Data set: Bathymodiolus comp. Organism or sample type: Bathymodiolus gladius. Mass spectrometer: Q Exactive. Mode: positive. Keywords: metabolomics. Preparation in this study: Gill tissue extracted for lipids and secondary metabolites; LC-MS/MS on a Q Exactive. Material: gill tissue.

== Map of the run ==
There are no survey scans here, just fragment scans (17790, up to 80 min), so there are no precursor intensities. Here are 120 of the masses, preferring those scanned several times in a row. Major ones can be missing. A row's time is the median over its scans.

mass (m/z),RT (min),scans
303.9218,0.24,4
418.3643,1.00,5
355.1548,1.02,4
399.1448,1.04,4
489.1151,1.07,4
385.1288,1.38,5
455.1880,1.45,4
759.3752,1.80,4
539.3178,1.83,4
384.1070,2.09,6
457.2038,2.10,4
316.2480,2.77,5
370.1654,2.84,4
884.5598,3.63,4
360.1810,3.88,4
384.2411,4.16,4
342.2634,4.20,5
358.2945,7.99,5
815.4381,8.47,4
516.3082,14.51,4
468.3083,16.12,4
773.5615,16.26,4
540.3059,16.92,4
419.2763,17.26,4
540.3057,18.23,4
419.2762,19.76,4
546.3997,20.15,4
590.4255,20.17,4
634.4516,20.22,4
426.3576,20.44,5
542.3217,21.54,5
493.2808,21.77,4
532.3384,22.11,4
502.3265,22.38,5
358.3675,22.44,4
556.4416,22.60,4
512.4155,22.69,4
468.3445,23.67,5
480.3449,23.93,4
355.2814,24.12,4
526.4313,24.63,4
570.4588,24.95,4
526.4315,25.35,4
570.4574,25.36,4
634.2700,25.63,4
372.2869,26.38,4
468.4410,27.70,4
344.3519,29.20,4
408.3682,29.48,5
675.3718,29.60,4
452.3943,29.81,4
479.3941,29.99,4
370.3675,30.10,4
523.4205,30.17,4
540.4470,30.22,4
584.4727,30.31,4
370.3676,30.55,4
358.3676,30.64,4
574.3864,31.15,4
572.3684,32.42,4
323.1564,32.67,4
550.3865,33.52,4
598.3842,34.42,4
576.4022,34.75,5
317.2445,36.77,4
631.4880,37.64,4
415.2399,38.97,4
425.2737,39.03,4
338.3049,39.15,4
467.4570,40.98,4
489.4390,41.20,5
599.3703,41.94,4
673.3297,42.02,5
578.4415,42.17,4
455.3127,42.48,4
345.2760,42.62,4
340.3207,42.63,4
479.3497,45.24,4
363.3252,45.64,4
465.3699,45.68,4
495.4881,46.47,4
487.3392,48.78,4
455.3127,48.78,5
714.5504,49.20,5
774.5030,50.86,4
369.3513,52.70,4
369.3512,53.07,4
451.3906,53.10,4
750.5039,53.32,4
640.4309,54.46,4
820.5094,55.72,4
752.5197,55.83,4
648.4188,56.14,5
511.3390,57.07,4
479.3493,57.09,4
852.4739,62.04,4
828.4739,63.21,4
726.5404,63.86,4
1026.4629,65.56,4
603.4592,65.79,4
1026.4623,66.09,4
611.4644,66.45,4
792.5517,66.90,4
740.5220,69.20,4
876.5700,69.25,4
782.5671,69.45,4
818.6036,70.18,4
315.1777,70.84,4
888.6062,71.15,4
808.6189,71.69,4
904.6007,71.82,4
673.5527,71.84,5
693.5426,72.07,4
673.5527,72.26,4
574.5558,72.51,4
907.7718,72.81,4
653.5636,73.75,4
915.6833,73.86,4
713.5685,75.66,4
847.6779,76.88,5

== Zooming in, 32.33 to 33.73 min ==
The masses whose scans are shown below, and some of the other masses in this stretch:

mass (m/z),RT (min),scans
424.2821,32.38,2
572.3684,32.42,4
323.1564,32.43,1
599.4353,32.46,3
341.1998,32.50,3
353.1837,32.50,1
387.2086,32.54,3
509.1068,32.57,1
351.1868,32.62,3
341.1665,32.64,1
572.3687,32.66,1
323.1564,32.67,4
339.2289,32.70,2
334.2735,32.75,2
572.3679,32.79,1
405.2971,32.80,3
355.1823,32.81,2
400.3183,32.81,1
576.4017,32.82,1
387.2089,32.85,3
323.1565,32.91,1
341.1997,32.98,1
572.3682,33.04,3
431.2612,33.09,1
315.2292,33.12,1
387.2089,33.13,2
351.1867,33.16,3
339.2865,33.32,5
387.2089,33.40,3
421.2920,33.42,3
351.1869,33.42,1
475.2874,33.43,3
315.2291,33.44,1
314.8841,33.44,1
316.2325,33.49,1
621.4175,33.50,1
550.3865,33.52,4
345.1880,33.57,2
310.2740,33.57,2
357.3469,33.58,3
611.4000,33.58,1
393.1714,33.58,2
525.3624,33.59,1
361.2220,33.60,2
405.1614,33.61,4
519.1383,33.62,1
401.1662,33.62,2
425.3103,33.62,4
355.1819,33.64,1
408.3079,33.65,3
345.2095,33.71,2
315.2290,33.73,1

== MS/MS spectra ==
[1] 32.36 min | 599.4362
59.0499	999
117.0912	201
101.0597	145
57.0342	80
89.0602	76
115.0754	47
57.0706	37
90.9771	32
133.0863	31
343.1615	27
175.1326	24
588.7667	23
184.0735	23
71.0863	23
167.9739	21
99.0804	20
Tentatively CC(O)COC(C)COC(C)COC(C)COC(C)COCC(C)OCC(C)OCC(C)OCC(C)OCC(C)O or a related isomer (C30H62O11, [M+H]+). Likely class: Organooxygen compounds.
Peak assignments:
57.0342: C3H5O+
59.0499: C3H7O+
89.0602: C4H9O2+
101.0597: C5H9O2+
115.0754: C6H11O2+
117.0912: C6H13O2+

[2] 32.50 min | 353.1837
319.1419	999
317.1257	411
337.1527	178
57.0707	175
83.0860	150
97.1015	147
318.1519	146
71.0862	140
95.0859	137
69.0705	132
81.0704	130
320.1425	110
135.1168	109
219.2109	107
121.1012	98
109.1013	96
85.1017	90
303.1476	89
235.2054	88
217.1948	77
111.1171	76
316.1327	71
Fragments with one fitting formula: 135.1168 C10H15+, 121.1012 C9H13+, 111.1171 C8H15+, 109.1013 C8H13+, 97.1015 C7H13+, 95.0859 C7H11+, 85.1017 C6H13+, 83.0860 C6H11+, 81.0704 C6H9+, 71.0862 C5H11+, 69.0705 C5H9+. No confident formula. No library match.

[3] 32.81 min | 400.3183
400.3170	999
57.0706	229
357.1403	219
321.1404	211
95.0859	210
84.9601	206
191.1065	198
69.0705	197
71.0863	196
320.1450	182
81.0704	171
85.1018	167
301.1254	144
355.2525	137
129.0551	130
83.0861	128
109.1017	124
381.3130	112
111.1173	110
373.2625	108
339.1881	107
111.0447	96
Fragments with one fitting formula: 129.0551 C6H9O3+, 111.1173 C8H15+, 111.0447 C6H7O2+, 109.1017 C8H13+, 95.0859 C7H11+, 85.1018 C6H13+, 83.0861 C6H11+, 81.0704 C6H9+, 69.0705 C5H9+. No confident formula. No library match.

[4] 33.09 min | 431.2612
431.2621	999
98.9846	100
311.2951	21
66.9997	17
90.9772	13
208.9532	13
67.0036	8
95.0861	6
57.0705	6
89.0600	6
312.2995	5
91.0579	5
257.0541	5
C20H40NaO8+; most likely C20H40O8 as [M+Na]+. No structure assigned. This ion alone may not settle the call.
Peak assignments:
57.0705: C4H9+
89.0600: C4H9O2+
95.0861: C7H11+
431.2621: C20H40NaO8+ precursor

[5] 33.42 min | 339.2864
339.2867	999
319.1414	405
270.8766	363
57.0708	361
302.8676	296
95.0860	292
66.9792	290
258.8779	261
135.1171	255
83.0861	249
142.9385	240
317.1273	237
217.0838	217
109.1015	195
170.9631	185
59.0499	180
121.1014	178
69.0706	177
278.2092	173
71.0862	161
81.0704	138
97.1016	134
Fragments with one fitting formula: 135.1171 C10H15+, 121.1014 C9H13+, 109.1015 C8H13+, 97.1016 C7H13+, 95.0860 C7H11+, 83.0861 C6H11+, 81.0704 C6H9+, 71.0862 C5H11+, 69.0706 C5H9+. No confident formula. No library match.

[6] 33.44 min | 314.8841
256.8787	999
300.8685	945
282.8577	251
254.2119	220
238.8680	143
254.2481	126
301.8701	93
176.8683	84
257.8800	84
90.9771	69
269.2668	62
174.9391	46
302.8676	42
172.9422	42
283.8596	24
Reads as inorganic or metal-containing ion.

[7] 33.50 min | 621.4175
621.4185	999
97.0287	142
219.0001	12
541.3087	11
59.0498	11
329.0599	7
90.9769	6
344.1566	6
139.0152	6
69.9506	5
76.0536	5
Tentatively CC(O)COC(C)COC(C)COC(C)COC(C)COCC(C)OCC(C)OCC(C)OCC(C)OCC(C)O or a related isomer (C30H62O11, [M+Na]+). Likely class: Organooxygen compounds. This ion alone may not settle the call.
Peak assignments:
59.0498: C3H7O+
97.0287: C5H5O2+
621.4185: C30H62NaO11+ precursor

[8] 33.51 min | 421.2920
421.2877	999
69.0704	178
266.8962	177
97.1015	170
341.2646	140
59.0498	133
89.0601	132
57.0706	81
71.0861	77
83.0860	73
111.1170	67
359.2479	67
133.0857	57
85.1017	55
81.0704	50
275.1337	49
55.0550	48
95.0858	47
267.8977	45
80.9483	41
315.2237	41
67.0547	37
Fragments with one fitting formula: 111.1170 C8H15+, 97.1015 C7H13+, 95.0858 C7H11+, 89.0601 C4H9O2+, 85.1017 C6H13+, 83.0860 C6H11+, 81.0704 C6H9+, 71.0861 C5H11+, 69.0704 C5H9+, 67.0547 C5H7+, 59.0498 C3H7O+, 57.0706 C4H9+. Possible markers: 89.0601 (polyethylene glycol unit). No confident formula. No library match.

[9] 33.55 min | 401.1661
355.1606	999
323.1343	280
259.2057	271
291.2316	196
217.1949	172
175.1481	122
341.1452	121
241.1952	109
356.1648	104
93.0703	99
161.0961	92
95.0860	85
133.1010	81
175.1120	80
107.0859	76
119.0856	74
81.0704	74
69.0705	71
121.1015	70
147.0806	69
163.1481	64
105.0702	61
Precursor loses C2H4O2 to 341.1452. Fragments with one fitting formula: 163.1481 C12H19+, 161.0961 C11H13O+, 133.1010 C10H13+, 121.1015 C9H13+, 119.0856 C9H11+, 107.0859 C8H11+, 105.0702 C8H9+, 95.0860 C7H11+, 93.0703 C7H9+, 81.0704 C6H9+, 69.0705 C5H9+. Ranked ion formulas (unconfirmed): C19H30ClN2O3S+, score 0.15. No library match.

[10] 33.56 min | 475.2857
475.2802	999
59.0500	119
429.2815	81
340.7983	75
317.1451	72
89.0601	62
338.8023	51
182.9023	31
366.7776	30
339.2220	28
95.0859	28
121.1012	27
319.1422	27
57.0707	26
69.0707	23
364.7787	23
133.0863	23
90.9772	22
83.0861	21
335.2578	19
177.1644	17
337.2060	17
Precursor loses CH2O2 to 429.2815. Fragments with one fitting formula: 133.0863 C6H13O3+, 121.1012 C9H13+, 95.0859 C7H11+, 89.0601 C4H9O2+, 83.0861 C6H11+. Possible markers: 133.0863 (polyethylene glycol unit), 89.0601 (polyethylene glycol unit). No confident formula. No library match.

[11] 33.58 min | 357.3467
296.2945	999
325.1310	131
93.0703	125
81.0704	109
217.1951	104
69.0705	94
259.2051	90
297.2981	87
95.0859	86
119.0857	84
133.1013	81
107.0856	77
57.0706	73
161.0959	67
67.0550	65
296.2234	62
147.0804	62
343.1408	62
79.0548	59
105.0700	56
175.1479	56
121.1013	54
Ion formula probably C21H45N2O2+. A better scan would help confirm this.

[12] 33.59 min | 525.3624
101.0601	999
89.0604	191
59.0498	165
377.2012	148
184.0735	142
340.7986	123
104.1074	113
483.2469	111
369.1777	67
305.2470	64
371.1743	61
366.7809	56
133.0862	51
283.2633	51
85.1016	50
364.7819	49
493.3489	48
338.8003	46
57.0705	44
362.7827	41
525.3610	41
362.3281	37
Ion formula probably C26H53O10+.
Structure candidates for C26H52O10 [M+H]+, most likely first:
CC(=O)OC(C)COC(C)COC(C)COC(C)COC(C)COC(C)COC(C)COC(C)CO (in silico), p=6%
CC(=O)OCCCOCCCOCCCOCCCOCCCOCCCOCCCOCCCO, p=3%
CC(=O)OCC(C)OCC(C)OCC(C)OCC(C)OCC(C)OCC(C)OCC(C)OCC(C)O (in silico), p=3%
other, p=88%
Peak assignments:
57.0705: C4H9+
59.0498: C3H7O+
85.1016: C6H13+
89.0604: C4H9O2+
101.0601: C5H9O2+
133.0862: C6H13O3+
283.2633: C18H35O2+
369.1777: C15H29O10+
525.3610: C26H53O10+ precursor

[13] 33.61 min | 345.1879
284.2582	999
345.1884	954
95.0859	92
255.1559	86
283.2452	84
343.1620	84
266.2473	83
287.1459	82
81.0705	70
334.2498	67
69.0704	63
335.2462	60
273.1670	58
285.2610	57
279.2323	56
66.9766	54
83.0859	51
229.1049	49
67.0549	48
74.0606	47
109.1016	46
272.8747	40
Fragments with one fitting formula: 95.0859 C7H11+, 83.0859 C6H11+, 81.0705 C6H9+, 69.0704 C5H9+. No confident formula. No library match.

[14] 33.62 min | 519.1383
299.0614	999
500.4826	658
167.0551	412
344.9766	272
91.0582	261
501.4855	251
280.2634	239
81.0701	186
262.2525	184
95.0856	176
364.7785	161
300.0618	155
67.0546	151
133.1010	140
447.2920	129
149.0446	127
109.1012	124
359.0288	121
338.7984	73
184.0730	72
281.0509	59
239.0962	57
Reads as metal adduct ion.

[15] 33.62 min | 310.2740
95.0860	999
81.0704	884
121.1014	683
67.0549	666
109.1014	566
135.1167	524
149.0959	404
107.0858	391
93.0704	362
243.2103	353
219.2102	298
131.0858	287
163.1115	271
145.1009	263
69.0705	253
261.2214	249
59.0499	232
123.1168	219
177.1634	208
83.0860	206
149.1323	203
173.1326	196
A weak lead: FA 18:3 methyl ester, C19H32O2, [M+NH4]+.
Peak assignments:
59.0499: C3H7O+
67.0549: C5H7+
69.0705: C5H9+
81.0704: C6H9+
83.0860: C6H11+
93.0704: C7H9+
95.0860: C7H11+
107.0858: C8H11+
109.1014: C8H13+
121.1014: C9H13+
123.1168: C9H15+
131.0858: C10H11+
135.1167: C10H15+
145.1009: C11H13+
149.0959: C10H13O+
149.1323: C11H17+
163.1115: C11H15O+
177.1634: C13H21+
261.2214: C18H29O+

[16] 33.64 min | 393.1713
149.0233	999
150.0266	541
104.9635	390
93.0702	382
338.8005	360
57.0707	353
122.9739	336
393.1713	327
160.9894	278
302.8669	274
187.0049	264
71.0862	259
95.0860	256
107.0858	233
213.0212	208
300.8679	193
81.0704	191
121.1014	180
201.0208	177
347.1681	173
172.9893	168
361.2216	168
Precursor loses CH2O2 to 347.1681. Fragments with one fitting formula: 149.0233 C8H5O3+, 121.1014 C9H13+, 107.0858 C8H11+, 95.0860 C7H11+, 93.0702 C7H9+, 81.0704 C6H9+, 71.0862 C5H11+. Possible markers: 149.0233 (phthalate). No confident formula. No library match.

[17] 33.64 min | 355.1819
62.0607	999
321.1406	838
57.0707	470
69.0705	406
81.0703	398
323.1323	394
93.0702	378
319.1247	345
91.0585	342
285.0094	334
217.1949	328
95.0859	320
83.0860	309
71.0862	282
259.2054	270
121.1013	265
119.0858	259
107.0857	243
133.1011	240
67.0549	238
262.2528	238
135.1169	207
Fragments with one fitting formula: 135.1169 C10H15+, 133.1011 C10H13+, 121.1013 C9H13+, 119.0858 C9H11+, 107.0857 C8H11+, 95.0859 C7H11+, 93.0702 C7H9+, 83.0860 C6H11+, 81.0703 C6H9+, 71.0862 C5H11+, 69.0705 C5H9+, 67.0549 C5H7+, 62.0607 C2H8NO+. No confident formula. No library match.

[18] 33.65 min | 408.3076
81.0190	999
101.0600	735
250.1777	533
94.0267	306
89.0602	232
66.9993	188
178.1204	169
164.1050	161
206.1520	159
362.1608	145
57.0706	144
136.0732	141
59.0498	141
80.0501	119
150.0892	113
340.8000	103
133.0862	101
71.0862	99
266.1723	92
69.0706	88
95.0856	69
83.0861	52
Fragments with one fitting formula: 133.0862 C6H13O3+, 101.0600 C5H9O2+, 95.0856 C7H11+, 89.0602 C4H9O2+, 83.0861 C6H11+, 80.0501 C5H6N+, 71.0862 C5H11+, 69.0706 C5H9+, 59.0498 C3H7O+. Possible markers: 89.0602 (polyethylene glycol unit). No confident formula. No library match.

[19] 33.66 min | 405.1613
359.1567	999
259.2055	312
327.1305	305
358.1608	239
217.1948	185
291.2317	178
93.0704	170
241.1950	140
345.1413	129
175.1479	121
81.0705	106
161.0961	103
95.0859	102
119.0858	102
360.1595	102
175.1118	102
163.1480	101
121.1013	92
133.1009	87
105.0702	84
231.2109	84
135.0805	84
Precursor loses CH2O2 to 359.1567, C2H4O2 to 345.1413. Fragments with one fitting formula: 161.0961 C11H13O+, 135.0805 C9H11O+, 121.1013 C9H13+, 119.0858 C9H11+, 105.0702 C8H9+, 95.0859 C7H11+, 93.0704 C7H9+, 81.0705 C6H9+. No confident formula. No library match.

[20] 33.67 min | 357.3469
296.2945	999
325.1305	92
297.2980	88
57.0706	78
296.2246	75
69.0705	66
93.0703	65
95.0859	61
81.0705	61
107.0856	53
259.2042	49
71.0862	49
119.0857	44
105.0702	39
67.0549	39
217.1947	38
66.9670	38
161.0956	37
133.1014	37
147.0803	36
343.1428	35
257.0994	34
The ion is C21H45N2O2+. A better scan would help confirm this.

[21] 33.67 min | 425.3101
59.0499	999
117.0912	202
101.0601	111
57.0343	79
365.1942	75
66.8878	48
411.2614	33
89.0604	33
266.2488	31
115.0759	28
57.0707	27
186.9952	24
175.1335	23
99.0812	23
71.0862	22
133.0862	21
Likely PPG (7), CC(O)COC(C)COC(C)COC(C)COC(C)COC(C)COC(C)CO (C21H44O8, [M+H]+). Likely class: Organooxygen compounds.
Structure candidates for C21H44O8 [M+H]+, most likely first:
PPG (7), CC(O)COC(C)COC(C)COC(C)COC(C)COC(C)COC(C)CO, p=71%
other, p=29%
Peak assignments:
57.0343: C3H5O+
59.0499: C3H7O+
101.0601: C5H9O2+
117.0912: C6H13O2+

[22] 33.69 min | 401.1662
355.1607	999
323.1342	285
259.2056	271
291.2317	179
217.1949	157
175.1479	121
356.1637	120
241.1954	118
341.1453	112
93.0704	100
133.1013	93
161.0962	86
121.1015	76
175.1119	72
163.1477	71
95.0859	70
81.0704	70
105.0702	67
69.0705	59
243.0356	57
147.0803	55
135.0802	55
Precursor loses C2H4O2 to 341.1453. Fragments with one fitting formula: 133.1013 C10H13+, 121.1015 C9H13+, 105.0702 C8H9+, 95.0859 C7H11+, 93.0704 C7H9+, 81.0704 C6H9+, 69.0705 C5H9+. No confident formula. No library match.

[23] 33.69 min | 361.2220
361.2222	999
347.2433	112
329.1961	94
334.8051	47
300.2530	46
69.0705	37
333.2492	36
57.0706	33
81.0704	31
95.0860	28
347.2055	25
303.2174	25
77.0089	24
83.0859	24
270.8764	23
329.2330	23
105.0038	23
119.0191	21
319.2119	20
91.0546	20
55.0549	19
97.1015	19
Precursor loses CH4O to 329.1961, C2H2O to 319.2119. Fragments with one fitting formula: 97.1015 C7H13+, 95.0860 C7H11+, 91.0546 C7H7+, 83.0859 C6H11+, 81.0704 C6H9+, 69.0705 C5H9+, 55.0549 C4H7+. Possible markers: 91.0546 (benzyl or tropylium). No confident formula. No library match.

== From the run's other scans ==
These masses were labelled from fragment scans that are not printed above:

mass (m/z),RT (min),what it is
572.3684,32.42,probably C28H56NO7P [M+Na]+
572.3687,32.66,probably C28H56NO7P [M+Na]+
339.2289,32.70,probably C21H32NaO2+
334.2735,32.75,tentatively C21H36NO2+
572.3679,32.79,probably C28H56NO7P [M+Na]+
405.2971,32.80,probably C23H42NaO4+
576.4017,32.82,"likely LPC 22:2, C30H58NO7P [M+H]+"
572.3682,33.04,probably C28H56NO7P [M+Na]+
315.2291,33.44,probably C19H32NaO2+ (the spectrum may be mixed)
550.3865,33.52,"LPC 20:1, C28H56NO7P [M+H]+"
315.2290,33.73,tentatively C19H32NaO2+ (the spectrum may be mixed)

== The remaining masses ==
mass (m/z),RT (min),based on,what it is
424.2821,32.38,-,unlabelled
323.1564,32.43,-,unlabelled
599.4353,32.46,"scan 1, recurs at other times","tentatively CC(O)COC(C)COC(C)COC(C)COC(C)COCC(C)OCC(C)OCC(C)OCC(C)OCC(C)O or an isomer, C30H62O11 [M+H]+, usually a lab contaminant (perhaps background, or a peak's tail)"
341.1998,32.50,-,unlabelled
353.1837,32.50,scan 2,unlabelled
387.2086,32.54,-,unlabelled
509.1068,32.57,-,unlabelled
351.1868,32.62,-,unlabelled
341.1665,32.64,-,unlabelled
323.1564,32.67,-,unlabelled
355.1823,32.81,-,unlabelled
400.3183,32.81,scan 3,unlabelled
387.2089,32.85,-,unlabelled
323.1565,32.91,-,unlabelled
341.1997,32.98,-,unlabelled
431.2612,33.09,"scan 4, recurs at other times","probably C20H40O8 [M+Na]+ (perhaps background, or a peak's tail)"
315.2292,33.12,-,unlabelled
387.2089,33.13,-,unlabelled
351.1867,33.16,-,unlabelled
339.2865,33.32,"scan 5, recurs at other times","unlabelled (perhaps background, or a peak's tail)"
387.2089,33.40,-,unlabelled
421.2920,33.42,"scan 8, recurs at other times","unlabelled (perhaps background, or a peak's tail)"
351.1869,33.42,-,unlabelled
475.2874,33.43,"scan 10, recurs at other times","unlabelled (perhaps background, or a peak's tail)"
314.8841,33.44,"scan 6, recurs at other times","probably an inorganic or metal-containing ion (perhaps background, or a peak's tail)"
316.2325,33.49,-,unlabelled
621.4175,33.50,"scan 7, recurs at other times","tentatively CC(O)COC(C)COC(C)COC(C)COC(C)COCC(C)OCC(C)OCC(C)OCC(C)OCC(C)O or an isomer, C30H62O11 [M+Na]+, usually a lab contaminant (perhaps background, or a peak's tail)"
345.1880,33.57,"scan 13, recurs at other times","unlabelled (perhaps background, or a peak's tail)"
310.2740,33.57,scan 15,"tentatively FA 18:3 methyl ester, C19H32O2 [M+NH4]+"
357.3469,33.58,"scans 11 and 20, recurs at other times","tentatively C21H45N2O2+ (perhaps background, or a peak's tail)"
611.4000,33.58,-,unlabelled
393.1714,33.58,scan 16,unlabelled
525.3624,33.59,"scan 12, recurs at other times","tentatively C26H53O10+ (perhaps background, or a peak's tail)"
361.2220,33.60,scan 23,unlabelled
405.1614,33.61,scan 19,unlabelled
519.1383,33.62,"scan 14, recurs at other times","probably a metal adduct ion (perhaps background, or a peak's tail)"
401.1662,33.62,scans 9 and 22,unlabelled
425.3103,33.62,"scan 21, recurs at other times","likely PPG (7), C21H44O8 [M+H]+, usually a lab contaminant (perhaps background, or a peak's tail)"
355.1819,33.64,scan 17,unlabelled
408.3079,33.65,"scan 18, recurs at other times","unlabelled (perhaps background, or a peak's tail)"
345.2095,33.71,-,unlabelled